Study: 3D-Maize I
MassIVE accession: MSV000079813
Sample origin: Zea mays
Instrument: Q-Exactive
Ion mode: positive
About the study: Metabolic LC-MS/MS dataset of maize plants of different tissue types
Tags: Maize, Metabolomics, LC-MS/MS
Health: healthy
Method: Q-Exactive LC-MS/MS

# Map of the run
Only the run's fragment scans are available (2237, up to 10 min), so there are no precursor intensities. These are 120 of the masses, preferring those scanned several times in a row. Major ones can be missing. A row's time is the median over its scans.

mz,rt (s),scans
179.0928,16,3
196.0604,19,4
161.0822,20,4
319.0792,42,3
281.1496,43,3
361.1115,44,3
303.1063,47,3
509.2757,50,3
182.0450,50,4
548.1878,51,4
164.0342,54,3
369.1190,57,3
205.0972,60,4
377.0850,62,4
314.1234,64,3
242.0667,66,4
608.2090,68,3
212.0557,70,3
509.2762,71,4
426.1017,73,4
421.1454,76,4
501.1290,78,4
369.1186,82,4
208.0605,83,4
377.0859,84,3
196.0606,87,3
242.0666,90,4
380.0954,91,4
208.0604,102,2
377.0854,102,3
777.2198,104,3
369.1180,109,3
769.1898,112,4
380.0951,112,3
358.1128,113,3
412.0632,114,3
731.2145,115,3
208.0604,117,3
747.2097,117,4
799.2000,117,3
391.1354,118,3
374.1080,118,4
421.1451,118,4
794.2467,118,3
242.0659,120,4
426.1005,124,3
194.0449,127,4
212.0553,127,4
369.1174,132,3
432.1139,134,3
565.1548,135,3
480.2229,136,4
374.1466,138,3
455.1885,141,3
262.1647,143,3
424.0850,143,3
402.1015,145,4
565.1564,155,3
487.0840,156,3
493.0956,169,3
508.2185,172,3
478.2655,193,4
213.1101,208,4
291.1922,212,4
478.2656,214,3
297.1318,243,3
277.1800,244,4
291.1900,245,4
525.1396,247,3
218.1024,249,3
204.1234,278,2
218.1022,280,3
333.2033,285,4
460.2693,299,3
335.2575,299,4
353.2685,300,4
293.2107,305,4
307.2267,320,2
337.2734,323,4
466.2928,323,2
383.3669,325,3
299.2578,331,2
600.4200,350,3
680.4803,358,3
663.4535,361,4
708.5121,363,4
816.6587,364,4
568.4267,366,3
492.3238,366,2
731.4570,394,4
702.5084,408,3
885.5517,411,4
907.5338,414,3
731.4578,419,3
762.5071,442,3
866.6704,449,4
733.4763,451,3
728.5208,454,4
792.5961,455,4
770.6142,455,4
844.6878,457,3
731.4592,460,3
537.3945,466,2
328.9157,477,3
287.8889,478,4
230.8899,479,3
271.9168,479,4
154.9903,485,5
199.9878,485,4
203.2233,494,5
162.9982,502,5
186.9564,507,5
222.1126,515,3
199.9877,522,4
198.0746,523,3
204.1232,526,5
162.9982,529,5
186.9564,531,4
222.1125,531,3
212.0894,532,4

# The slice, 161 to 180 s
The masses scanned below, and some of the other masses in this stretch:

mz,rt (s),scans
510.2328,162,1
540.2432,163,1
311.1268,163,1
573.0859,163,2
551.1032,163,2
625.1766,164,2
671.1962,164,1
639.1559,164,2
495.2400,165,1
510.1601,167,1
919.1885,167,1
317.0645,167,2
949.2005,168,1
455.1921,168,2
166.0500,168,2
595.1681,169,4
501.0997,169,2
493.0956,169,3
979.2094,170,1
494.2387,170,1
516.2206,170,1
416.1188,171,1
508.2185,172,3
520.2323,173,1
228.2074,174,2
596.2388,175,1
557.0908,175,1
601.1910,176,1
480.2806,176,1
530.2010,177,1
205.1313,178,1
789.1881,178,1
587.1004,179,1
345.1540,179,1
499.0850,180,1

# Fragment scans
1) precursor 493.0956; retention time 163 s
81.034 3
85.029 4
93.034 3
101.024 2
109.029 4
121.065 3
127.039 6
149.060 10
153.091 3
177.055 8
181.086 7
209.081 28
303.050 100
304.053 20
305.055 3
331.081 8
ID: Likely formula C22H20O13 ([M+H]+, ion C22H21O13+).
Chance of each structure for C22H20O13 [M+H]+:
O=COCC1OC(Oc2c(-c3ccc(O)c(O)c3)oc3cc(O)cc(O)c3c2=O)C(O)C(O)C1O (in silico) 0.06
O=CC1(Oc2c(-c3ccc(O)c(O)c3)oc3cc(O)cc(O)c3c2=O)OC(CO)C(O)C(O)C1O 0.04
other 0.90
Peak formulas, by exact mass:
127.039 C6H7O3+
149.060 C9H9O2+
177.055 C10H9O3+
181.086 C10H13O3+
209.081 C11H13O4+
303.050 C15H11O7+ (loss of C7H10O6)
331.081 C17H15O7+ (loss of C5H6O6)

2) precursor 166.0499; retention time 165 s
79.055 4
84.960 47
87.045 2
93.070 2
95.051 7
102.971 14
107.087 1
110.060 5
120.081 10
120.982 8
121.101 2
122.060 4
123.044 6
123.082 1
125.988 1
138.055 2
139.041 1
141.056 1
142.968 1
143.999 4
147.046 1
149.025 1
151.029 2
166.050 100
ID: Reads as calcium adduct ion (CaC2H12N3O3+).

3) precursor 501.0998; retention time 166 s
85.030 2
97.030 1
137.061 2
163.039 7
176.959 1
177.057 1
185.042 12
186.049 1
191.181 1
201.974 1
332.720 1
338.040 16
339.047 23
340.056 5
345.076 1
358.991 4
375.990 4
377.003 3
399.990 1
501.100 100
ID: Tentatively Isorhamnetin-3-O-glucoside, COc1cc(-c2oc3cc(O)cc(O)c3c(=O)c2OC2OC(CO)C(O)C(O)C2O)ccc1O or a related isomer (C22H22O12, [M+Na]+). Class: Flavonoids.
Peak formulas, by exact mass:
163.039 C9H7O3+
185.042 C6H10NaO5+
338.040 C16H11NaO7+•
339.047 C16H12NaO7+ (loss of C6H10O5)
340.056 C16H13NaO7+•
501.100 C22H22NaO12+ (precursor)

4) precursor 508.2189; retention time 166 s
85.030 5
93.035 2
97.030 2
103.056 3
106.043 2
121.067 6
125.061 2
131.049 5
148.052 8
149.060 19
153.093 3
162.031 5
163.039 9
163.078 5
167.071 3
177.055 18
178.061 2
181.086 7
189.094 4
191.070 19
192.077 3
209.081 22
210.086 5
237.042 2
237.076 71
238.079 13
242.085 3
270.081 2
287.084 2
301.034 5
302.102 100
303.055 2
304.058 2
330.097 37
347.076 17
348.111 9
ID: Tentative composition C25H34NO10+.
Peak formulas, by exact mass:
131.049 C9H7O+
149.060 C9H9O2+
163.039 C9H7O3+
177.055 C10H9O3+
181.086 C10H13O3+
191.070 C11H11O3+
209.081 C11H13O4+
237.076 C12H13O5+
302.102 C16H16NO5+
330.097 C17H16NO6+ (loss of C8H18O4)
347.076 C17H15O8+ (loss of C8H19NO2)

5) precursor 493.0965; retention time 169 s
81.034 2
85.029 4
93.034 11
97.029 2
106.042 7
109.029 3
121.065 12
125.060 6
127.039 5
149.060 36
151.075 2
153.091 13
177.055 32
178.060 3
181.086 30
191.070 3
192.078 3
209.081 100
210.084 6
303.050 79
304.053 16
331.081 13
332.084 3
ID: Likely formula C22H20O13 ([M+H]+, ion C22H21O13+).
Chance of each structure for C22H20O13 [M+H]+:
O=COCC1OC(Oc2c(-c3ccc(O)c(O)c3)oc3cc(O)cc(O)c3c2=O)C(O)C(O)C1O (in silico) 0.06
O=CC1(Oc2c(-c3ccc(O)c(O)c3)oc3cc(O)cc(O)c3c2=O)OC(CO)C(O)C(O)C1O 0.04
other 0.90
Peak formulas, by exact mass:
93.034 C6H5O+
121.065 C8H9O+
125.060 C7H9O2+
127.039 C6H7O3+
149.060 C9H9O2+
153.091 C9H13O2+
177.055 C10H9O3+
181.086 C10H13O3+
209.081 C11H13O4+
303.050 C15H11O7+ (loss of C7H10O6)
331.081 C17H15O7+ (loss of C5H6O6)

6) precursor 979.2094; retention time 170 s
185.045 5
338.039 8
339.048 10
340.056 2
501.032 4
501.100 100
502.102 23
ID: Comes out with scan 3, and the two masses fit one molecule, C22H22O12, as [M+Na]+ there and [2M+Na]+ here. So this ion is probably C44H44NaO24+.
Peak formulas, by exact mass:
185.045 C8H9O5+
339.048 C16H12NaO7+

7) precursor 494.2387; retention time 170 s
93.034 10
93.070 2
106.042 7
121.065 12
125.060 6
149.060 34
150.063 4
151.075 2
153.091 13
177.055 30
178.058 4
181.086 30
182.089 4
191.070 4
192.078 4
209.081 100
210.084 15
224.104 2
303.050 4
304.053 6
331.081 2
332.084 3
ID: Likely formula C25H32O9 ([M+NH4]+, ion C25H36NO9+).
Chance of each structure for C25H32O9 [M+NH4]+:
COc1cc(C(OC(C)=O)C(C)Oc2c(OC)cc(C=CCO)cc2OC)cc(OC)c1OC 0.12
other 0.88
Peak formulas, by exact mass:
93.034 C6H5O+
121.065 C8H9O+
125.060 C7H9O2+
149.060 C9H9O2+
153.091 C9H13O2+
177.055 C10H9O3+
181.086 C10H13O3+
209.081 C11H13O4+

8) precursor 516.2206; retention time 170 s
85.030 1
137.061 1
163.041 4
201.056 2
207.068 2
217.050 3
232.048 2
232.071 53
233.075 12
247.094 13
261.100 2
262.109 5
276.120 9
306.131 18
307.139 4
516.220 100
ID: Likely formula C25H35NO9 ([M+Na]+, ion C25H35NNaO9+). Class: Benzene and substituted derivatives.
Chance of each structure for C25H35NO9 [M+Na]+:
COc1cc(C(NCCO)C(CO)Oc2c(OC)cc(C=CCO)cc2OC)cc(OC)c1OC 0.44
COc1cc(C(C(CO)Oc2c(OC)cc(C=CCO)cc2OC)N(C)CCO)cc(OC)c1O (in silico) 0.04
other 0.52
Peak formulas, by exact mass:
217.050 C12H9O4+
232.071 C11H13NaO4+•
247.094 C12H16NaO4+
262.109 C14H16NO4+
276.120 C13H19NNaO4+
306.131 C14H21NNaO5+
307.139 C13H23O8+
516.220 C25H35NNaO9+ (precursor)

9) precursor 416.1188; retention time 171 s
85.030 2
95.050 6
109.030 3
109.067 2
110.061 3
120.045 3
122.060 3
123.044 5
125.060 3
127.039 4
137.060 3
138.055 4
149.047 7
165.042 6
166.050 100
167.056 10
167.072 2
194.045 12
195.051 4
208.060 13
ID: Composition C17H22NO11+; not identified further.
Peak formulas, by exact mass:
95.050 C6H7O+
123.044 C7H7O2+
166.050 C8H8NO3+
194.045 C9H8NO4+
195.051 C6H11O7+
208.060 C10H10NO4+

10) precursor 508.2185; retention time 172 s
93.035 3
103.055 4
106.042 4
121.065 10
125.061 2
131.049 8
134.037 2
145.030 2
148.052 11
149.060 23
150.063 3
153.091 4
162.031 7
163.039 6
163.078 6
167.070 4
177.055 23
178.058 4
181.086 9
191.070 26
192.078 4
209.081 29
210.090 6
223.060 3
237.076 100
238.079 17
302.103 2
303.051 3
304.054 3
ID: Likely formula C25H30O10 ([M+NH4]+, ion C25H34NO10+).
Peak formulas, by exact mass:
121.065 C8H9O+
131.049 C9H7O+
148.052 C9H8O2+•
149.060 C9H9O2+
163.039 C9H7O3+
177.055 C10H9O3+
181.086 C10H13O3+
191.070 C11H11O3+
209.081 C11H13O4+
237.076 C12H13O5+

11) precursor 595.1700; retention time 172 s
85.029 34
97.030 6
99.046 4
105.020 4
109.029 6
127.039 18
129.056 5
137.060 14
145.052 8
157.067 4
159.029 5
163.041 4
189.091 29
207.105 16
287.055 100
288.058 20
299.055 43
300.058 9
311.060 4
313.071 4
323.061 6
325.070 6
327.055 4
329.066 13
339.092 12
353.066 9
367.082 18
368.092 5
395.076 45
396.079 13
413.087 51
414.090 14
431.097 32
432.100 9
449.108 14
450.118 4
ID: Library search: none. No confident formula. By mass alone: 127.039 C6H7O3+, 109.029 C6H5O2+, 85.029 C4H5O2+.

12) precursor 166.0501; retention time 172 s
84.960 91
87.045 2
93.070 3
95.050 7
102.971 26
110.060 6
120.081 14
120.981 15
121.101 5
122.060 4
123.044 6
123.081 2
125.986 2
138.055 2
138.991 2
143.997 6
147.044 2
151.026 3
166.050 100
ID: Reads as calcium adduct ion (CaC2H12N3O3+).

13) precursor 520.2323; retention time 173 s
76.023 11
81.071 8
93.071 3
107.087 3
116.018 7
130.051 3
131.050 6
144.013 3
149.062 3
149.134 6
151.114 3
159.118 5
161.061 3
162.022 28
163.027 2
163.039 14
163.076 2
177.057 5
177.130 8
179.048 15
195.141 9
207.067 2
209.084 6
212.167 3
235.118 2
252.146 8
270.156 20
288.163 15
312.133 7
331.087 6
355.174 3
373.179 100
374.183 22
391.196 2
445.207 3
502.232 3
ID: Likely formula C22H37N3O9S ([M+H]+, ion C22H38N3O9S+). Class: Carboxylic acids and derivatives.
Peak formulas, by exact mass:
131.050 C9H7O+
159.118 C12H15+
162.022 C5H8NO3S+
163.039 C9H7O3+
179.048 C5H11N2O3S+
252.146 C10H22NO6+
270.156 C10H24NO7+
288.163 C14H26NO3S+
331.087 C14H19O7S+ (loss of C8H19N3O2)
373.179 C17H29N2O5S+ (loss of C5H9NO4)

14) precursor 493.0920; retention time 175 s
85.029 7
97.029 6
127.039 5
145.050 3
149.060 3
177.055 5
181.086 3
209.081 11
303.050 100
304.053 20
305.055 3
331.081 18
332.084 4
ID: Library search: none. Candidate ion formulas, none certain: C29H17O8+, score 0.56; C21H21N2O10S+, score 0.17. By mass alone: 97.029 C5H5O2+, 85.029 C4H5O2+.

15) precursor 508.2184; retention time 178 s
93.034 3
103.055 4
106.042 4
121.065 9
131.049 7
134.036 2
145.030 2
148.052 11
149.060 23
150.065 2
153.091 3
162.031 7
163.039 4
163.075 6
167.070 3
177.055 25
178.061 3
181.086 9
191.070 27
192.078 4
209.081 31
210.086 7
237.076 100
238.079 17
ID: Likely formula C25H30O10 ([M+NH4]+, ion C25H34NO10+).
Peak formulas, by exact mass:
121.065 C8H9O+
131.049 C9H7O+
148.052 C9H8O2+•
149.060 C9H9O2+
163.075 C10H11O2+
177.055 C10H9O3+
181.086 C10H13O3+
191.070 C11H11O3+
209.081 C11H13O4+
237.076 C12H13O5+

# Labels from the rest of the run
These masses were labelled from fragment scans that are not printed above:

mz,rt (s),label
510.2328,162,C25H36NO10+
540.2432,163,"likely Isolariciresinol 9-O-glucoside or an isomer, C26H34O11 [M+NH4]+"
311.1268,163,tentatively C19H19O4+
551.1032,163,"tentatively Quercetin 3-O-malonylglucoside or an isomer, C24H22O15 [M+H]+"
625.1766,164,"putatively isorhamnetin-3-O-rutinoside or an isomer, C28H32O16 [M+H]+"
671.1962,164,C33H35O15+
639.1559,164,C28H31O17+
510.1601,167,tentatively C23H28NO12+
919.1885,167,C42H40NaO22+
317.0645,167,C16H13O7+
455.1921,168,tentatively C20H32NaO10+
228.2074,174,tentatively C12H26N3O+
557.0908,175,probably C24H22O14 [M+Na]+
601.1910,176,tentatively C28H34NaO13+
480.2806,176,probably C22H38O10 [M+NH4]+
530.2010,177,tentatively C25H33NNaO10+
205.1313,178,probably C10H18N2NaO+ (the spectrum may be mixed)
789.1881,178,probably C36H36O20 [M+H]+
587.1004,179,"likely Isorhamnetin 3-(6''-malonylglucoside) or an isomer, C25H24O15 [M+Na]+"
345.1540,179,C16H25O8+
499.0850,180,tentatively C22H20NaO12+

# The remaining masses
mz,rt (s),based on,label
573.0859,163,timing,probably [M+Na]+ of the molecule that gives 551.1032 (tentatively Quercetin 3-O-malonylglucoside or an isomer)
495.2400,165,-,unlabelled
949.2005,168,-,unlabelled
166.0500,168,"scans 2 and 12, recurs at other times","probably a calcium adduct ion (perhaps background, or a peak's tail)"
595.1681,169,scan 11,unlabelled
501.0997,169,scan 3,"tentatively Isorhamnetin-3-O-glucoside or an isomer, C22H22O12 [M+Na]+"
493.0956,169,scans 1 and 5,probably C22H20O13 [M+H]+
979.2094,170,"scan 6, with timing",probably [2M+Na]+ of the molecule that gives 501.0997 (tentatively Isorhamnetin-3-O-glucoside or an isomer)
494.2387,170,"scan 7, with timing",probably [M+H]+ of the molecule that gives 516.2206 (C25H35NO9)
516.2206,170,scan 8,probably C25H35NO9 [M+Na]+
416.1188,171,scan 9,C17H22NO11+
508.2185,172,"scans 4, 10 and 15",probably C25H30O10 [M+NH4]+
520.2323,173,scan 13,probably C22H37N3O9S [M+H]+
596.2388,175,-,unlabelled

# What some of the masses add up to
- At 163 s, 2 masses probably come from one molecule, tentatively Quercetin 3-O-malonylglucoside or an isomer (C24H22O15): 551.1032 [M+H]+ and 573.0859 [M+Na]+.
- At 169 s, 2 masses probably come from one molecule, tentatively Isorhamnetin-3-O-glucoside or an isomer (C22H22O12): 501.0997 [M+Na]+ and 979.2094 [2M+Na]+.
- At 170 s, 2 masses probably come from one molecule, C25H35NO9: 516.2206 [M+Na]+ and 494.2387 [M+H]+.